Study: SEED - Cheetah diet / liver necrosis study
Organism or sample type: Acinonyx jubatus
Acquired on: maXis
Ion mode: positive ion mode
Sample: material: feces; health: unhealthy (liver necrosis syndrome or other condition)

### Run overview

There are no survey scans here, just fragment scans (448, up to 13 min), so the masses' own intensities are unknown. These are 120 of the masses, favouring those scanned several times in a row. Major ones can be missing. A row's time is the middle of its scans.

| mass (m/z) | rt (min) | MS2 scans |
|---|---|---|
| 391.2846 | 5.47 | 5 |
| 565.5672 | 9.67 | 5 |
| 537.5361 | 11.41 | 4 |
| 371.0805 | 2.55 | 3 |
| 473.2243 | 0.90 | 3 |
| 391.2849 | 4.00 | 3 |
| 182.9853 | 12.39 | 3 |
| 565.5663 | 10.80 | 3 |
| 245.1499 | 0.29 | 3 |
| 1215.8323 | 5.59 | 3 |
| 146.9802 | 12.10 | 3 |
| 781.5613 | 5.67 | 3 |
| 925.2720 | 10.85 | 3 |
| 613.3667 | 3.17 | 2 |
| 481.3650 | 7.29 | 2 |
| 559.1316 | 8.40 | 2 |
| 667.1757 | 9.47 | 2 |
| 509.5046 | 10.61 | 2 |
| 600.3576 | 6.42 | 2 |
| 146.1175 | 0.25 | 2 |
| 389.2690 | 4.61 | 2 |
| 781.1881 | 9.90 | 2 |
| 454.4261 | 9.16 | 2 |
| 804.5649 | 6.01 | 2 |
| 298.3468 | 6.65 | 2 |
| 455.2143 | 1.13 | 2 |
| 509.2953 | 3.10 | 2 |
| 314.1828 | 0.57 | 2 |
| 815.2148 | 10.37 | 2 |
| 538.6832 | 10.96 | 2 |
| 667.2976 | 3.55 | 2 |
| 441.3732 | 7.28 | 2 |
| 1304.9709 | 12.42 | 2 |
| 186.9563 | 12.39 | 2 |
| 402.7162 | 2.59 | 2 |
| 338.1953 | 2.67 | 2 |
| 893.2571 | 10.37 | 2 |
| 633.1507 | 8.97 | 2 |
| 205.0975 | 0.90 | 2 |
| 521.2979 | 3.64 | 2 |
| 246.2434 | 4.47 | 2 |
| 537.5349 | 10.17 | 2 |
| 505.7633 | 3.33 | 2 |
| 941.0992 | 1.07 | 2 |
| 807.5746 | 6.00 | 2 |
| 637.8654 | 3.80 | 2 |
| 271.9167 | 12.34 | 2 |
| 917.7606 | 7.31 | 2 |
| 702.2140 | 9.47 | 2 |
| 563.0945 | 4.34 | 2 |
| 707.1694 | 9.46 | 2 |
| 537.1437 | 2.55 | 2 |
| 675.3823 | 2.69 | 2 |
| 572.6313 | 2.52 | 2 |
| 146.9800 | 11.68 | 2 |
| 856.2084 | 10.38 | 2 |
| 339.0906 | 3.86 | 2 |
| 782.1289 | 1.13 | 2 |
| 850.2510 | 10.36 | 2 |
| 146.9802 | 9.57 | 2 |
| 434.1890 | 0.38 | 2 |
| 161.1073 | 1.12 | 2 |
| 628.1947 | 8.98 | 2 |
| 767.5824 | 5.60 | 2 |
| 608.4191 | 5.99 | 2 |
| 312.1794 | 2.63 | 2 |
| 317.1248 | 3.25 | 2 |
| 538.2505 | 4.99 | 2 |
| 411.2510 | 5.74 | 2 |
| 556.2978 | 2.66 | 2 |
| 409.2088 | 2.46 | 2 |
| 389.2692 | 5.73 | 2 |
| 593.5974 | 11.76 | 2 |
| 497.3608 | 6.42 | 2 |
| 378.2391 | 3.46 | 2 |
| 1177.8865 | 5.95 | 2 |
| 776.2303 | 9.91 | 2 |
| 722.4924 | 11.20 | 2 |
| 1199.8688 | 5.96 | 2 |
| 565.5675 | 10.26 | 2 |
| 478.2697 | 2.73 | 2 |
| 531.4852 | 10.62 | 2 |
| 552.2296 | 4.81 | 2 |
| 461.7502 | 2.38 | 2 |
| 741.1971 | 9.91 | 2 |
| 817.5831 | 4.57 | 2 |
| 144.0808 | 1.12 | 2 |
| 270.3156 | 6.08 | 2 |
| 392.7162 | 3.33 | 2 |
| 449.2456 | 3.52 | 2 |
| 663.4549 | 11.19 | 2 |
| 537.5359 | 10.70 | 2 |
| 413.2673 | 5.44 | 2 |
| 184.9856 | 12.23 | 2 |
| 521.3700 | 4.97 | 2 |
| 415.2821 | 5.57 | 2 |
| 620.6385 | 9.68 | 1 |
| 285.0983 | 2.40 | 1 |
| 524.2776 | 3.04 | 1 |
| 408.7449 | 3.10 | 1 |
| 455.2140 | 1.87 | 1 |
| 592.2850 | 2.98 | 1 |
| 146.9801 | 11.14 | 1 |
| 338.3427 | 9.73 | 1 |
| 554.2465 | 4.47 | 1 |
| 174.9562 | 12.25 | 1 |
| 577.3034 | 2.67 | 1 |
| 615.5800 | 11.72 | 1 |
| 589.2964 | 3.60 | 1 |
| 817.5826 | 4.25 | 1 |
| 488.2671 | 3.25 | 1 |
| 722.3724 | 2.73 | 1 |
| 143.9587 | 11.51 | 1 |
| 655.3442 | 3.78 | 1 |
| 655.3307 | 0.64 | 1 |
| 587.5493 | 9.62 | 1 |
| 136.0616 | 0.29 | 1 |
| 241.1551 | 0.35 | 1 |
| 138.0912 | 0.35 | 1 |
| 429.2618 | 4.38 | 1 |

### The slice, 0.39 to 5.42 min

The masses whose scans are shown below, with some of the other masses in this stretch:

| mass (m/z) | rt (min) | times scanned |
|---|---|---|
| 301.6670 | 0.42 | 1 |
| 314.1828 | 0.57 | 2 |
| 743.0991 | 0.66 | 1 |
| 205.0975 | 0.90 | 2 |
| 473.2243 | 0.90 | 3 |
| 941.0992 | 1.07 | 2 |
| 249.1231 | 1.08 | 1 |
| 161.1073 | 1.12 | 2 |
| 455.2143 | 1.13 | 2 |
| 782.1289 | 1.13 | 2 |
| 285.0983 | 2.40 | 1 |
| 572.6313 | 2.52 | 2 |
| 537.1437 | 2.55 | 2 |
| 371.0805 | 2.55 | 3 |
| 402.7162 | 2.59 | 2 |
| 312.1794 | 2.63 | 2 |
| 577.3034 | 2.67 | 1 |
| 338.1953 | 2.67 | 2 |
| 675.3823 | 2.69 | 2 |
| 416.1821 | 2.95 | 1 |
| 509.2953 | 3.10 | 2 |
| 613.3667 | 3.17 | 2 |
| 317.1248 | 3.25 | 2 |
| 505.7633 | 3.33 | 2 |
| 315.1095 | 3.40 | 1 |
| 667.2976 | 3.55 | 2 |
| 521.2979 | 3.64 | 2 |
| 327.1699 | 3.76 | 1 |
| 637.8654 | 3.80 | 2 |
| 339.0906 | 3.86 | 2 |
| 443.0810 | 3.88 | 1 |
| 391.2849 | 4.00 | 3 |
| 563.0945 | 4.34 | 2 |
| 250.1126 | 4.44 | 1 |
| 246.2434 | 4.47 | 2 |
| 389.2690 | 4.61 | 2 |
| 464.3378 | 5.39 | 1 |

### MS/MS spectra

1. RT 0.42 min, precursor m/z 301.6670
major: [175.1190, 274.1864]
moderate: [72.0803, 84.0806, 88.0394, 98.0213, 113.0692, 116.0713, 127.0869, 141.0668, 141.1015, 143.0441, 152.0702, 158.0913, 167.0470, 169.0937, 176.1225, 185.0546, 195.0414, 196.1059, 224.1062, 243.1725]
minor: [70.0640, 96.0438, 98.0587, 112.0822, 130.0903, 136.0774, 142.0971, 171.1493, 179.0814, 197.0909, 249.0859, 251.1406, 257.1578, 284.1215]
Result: Small ions: 88.0394 C3H6NO2+, 84.0806 C5H10N+, 72.0803 C4H10N+.

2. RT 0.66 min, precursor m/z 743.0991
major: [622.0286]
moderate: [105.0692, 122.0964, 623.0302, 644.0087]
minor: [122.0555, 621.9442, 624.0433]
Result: Small ions: 122.0964 C8H12N+, 105.0692 C8H9+.

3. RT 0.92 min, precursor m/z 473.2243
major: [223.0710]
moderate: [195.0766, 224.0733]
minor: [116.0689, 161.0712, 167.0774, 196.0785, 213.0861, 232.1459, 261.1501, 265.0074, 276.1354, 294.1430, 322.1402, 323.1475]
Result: Ion formula probably C20H33N4O9+. This ion alone may not settle the call. (p = 0.52).
Assigned peaks: 161.0712 C9H9N2O+; 195.0766 C9H11N2O3+; 223.0710 C10H11N2O4+; 322.1402 C15H20N3O5+

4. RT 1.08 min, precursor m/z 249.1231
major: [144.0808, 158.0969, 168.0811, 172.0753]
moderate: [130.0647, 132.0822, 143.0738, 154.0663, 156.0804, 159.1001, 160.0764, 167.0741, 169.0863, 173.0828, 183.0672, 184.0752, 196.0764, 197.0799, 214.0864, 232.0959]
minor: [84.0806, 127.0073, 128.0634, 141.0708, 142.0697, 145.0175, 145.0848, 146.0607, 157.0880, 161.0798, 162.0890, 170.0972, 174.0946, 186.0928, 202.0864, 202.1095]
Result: C13H17N2O3+; most likely C13H16N2O3 as [M+H]+. No structure assigned. (p = 0.81).
Assigned peaks: 84.0806 C5H10N+; 130.0647 C9H8N+; 143.0738 C10H9N+•; 144.0808 C10H10N+; 146.0607 C9H8NO+; 156.0804 C11H10N+ (C2H7NO3 lost); 158.0969 C11H12N+ (C2H5NO3 lost); 160.0764 C10H10NO+ (C3H7NO2 lost); 168.0811 C12H10N+; 170.0972 C12H12N+ (CH5NO3 lost); 172.0753 C11H10NO+ (C2H7NO2 lost); 173.0828 C11H11NO+•; 183.0672 C12H9NO+•; 184.0752 C12H10NO+; 196.0764 C13H10NO+ (2 H2O + NH3 lost); 202.0864 C12H12NO2+ (CH5NO lost); 214.0864 C13H12NO2+ (H2O + NH3 lost); 232.0959 C13H14NO3+ (NH3 lost)
Ranked candidates for C13H16N2O3 [M+H]+: 2-amino-3-[2-(2-hydroxyethyl)-1H-indol-3-yl]propanoic acid, NC(Cc1c(CCO)[nH]c2ccccc12)C(=O)O: 0.26; NC(CC12COCC1Nc1ccccc12)C(=O)O: 0.06; NC(CC12CCOC1Nc1ccccc12)C(=O)O: 0.04; NC(CC12OCCC1Nc1ccccc12)C(=O)O: 0.04; none of these: 0.60

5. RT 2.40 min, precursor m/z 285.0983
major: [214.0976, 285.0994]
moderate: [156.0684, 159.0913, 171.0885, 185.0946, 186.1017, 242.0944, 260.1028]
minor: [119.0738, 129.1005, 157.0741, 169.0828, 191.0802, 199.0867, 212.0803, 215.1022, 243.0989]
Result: Ion formula probably C14H13N4O3+. (p = 0.69).
Assigned peaks: 156.0684 C10H8N2+•; 159.0913 C10H11N2+; 185.0946 C11H11N3+•; 186.1017 C11H12N3+ (C3HNO3 lost); 214.0976 C12H12N3O+ (C2HNO2 lost); 285.0994 C14H13N4O3+ precursor

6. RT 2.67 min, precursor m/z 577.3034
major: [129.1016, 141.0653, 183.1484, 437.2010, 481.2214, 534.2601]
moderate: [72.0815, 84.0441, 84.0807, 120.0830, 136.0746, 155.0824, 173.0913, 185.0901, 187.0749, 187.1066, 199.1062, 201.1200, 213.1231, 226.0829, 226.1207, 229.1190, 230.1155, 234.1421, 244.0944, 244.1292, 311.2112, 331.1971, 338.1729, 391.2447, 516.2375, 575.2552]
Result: Small ions: 173.0913 C7H13N2O3+, 141.0653 C6H9N2O2+, 84.0807 C5H10N+, 84.0441 C4H6NO+.

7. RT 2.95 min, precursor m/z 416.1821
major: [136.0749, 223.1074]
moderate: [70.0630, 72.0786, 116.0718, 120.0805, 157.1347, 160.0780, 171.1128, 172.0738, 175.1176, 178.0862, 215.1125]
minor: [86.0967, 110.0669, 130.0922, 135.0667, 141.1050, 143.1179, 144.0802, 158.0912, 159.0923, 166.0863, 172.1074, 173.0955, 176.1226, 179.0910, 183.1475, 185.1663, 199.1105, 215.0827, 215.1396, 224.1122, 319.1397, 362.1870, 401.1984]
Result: C21H26N3O6+; most likely C21H25N3O6 as [M+H]+. No structure assigned. (p = 0.80).
Assigned peaks: 86.0967 C5H12N+; 120.0805 C8H10N+; 136.0749 C8H10NO+; 143.1179 C7H15N2O+; 144.0802 C10H10N+; 159.0923 C10H11N2+; 166.0863 C9H12NO2+; 171.1128 C8H15N2O2+; 172.1074 C7H14N3O2+; 173.0955 C12H13O+; 178.0862 C10H12NO2+; 215.1396 C10H19N2O3+; 223.1074 C11H15N2O3+
Ranked candidates for C21H25N3O6 [M+H]+: Ser-Tyr-Phe, NC(CO)C(=O)NC(Cc1ccc(O)cc1)C(=O)NC(Cc1ccccc1)C(=O)O: 0.30; Ser-Phe-Tyr, NC(CO)C(=O)NC(Cc1ccccc1)C(=O)NC(Cc1ccc(O)cc1)C(=O)O: 0.06; Phe-Tyr-Ser, NC(Cc1ccccc1)C(=O)NC(Cc1ccc(O)cc1)C(=O)NC(CO)C(=O)O: 0.06; Tyr-Ser-Phe, NC(Cc1ccc(O)cc1)C(=O)NC(CO)C(=O)NC(Cc1ccccc1)C(=O)O: 0.04; NC(CO)C(=O)NC(Cc1cccc(O)c1)C(=O)NC(Cc1ccccc1)C(=O)O (in silico): 0.03; none of these: 0.51

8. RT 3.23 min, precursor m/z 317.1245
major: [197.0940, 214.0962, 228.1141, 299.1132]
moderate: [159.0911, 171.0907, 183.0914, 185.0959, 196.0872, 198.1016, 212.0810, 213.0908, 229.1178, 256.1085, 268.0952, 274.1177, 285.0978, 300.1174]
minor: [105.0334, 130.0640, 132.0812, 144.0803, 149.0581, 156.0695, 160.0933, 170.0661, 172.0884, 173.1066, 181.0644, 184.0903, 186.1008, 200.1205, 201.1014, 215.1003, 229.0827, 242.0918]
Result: C15H17N4O4+; most likely C15H16N4O4 as [M+H]+. No structure assigned. (p = 0.97).
Assigned peaks: 105.0334 C7H5O+; 132.0812 C9H10N+; 144.0803 C10H10N+; 159.0911 C10H11N2+; 171.0907 C11H11N2+; 173.1066 C11H13N2+; 181.0644 C13H9O+; 183.0914 C12H11N2+; 185.0959 C13H13O+; 196.0872 C12H10N3+; 197.0940 C12H11N3+•; 198.1016 C12H12N3+; 201.1014 C12H13N2O+; 212.0810 C12H10N3O+; 242.0918 C13H12N3O2+ (C2H5NO2 lost); 256.1085 C14H14N3O2+ (CH3NO2 lost); 268.0952 C14H12N4O2+•; 274.1177 C14H16N3O3+ (HNCO lost); 285.0978 C14H13N4O3+ (CH4O lost); 299.1132 C15H15N4O3+ (H2O lost)

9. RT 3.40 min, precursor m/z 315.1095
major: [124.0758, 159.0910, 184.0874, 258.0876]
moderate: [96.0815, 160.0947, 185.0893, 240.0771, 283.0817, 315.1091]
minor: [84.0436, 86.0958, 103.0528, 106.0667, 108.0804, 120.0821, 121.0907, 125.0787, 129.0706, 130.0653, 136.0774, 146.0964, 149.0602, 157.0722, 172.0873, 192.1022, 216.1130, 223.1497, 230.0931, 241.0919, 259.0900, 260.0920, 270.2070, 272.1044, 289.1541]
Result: Ion formula probably C15H15N4O4+. (p = 0.70).
Assigned peaks: 96.0815 C6H10N+; 108.0804 C7H10N+; 124.0758 C7H10NO+; 130.0653 C9H8N+; 146.0964 C10H12N+; 159.0910 C10H11N2+; 172.0873 C10H10N3+; 184.0874 C11H10N3+; 216.1130 C12H14N3O+ (C3HNO3 lost); 240.0771 C13H10N3O2+ (C2H5NO2 lost); 258.0876 C13H12N3O3+ (C2H3NO lost); 283.0817 C14H11N4O3+ (CH4O lost); 315.1091 C15H15N4O4+ precursor
Ranked candidates for C15H14N4O4 [M+H]+: COC(=O)Cn1c2nc(=O)[nH]c(=O)c-2nc2cc(C)c(C)cc21 (in silico): 0.11; Cc1cc2nc3c(=O)n(CC(=O)O)c(=O)nc-3n(C)c2cc1C: 0.03; none of these: 0.86

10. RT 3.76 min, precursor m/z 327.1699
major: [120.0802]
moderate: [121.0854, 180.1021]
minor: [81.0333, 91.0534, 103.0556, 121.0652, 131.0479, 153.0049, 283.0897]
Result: [M+H]+ of C19H22N2O3; probably COC(=O)C(Cc1ccccc1)NC(=O)C(N)Cc1ccccc1 or a near isomer. (p = 0.76). Class: Carboxylic acids and derivatives.
Assigned peaks: 81.0333 C5H5O+; 91.0534 C7H7+; 120.0802 C8H10N+; 121.0652 C8H9O+; 180.1021 C10H14NO2+

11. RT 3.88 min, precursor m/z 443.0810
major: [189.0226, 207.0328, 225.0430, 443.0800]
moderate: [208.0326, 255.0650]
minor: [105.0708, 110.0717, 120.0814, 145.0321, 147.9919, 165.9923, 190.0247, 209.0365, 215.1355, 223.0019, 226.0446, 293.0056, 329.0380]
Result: Reads as siloxane background ion. (p = 0.95)

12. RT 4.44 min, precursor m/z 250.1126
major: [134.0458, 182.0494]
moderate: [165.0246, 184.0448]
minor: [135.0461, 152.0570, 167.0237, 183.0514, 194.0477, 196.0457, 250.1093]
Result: Mass differences fit C5H8 to 182.0494. Small ions: 134.0458 C5H4N5+. Ranked ion formulas (unconfirmed): C11H16N5S+, score 0.21.

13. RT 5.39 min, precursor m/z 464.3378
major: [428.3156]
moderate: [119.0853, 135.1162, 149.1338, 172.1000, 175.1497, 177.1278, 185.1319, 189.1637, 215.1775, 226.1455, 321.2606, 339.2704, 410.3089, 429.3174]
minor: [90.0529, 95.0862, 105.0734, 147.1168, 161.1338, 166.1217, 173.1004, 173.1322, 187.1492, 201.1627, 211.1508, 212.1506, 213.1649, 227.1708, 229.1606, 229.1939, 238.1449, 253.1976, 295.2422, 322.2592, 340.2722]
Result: [M+H]+ of C27H45NO5; probably Ala-DCA, CC(NC(=O)CCC(C)C1CCC2C3CCC4CC(O)CCC4(C)C3CC(O)C12C)C(=O)O or a near isomer.

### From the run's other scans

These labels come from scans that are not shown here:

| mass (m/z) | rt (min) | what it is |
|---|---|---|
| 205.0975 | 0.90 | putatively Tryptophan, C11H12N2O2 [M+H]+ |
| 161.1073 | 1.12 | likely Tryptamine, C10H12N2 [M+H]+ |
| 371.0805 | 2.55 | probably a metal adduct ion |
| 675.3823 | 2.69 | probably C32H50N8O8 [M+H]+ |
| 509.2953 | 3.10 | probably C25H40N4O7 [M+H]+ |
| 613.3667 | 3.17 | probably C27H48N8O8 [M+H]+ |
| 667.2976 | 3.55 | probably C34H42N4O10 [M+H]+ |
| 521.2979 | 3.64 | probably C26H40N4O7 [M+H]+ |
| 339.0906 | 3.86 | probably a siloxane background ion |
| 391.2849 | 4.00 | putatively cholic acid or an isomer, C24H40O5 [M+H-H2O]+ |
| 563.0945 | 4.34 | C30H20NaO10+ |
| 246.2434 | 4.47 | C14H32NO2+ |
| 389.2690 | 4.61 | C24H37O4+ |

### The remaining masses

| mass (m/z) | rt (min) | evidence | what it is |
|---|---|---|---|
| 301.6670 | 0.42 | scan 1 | unassigned |
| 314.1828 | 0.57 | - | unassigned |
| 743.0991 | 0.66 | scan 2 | unassigned |
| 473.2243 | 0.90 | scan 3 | tentatively C20H33N4O9+ |
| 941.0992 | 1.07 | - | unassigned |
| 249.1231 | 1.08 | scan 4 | probably C13H16N2O3 [M+H]+ |
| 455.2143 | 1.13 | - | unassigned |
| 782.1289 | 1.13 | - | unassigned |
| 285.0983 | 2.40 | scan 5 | tentatively C14H13N4O3+ |
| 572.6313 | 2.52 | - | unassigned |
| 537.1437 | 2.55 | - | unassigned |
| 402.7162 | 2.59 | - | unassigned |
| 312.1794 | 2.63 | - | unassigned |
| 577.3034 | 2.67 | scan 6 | unassigned |
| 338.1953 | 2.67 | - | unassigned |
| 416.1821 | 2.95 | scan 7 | probably C21H25N3O6 [M+H]+ |
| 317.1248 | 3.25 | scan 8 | probably C15H16N4O4 [M+H]+ |
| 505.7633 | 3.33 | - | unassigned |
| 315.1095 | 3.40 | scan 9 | tentatively C15H15N4O4+ |
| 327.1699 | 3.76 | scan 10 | likely COC(=O)C(Cc1ccccc1)NC(=O)C(N)Cc1ccccc1 or an isomer, C19H22N2O3 [M+H]+ |
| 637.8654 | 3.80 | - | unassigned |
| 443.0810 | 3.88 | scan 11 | probably a siloxane background ion |
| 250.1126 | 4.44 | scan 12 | unassigned |
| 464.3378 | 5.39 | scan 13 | likely Ala-DCA or an isomer, C27H45NO5 [M+H]+ |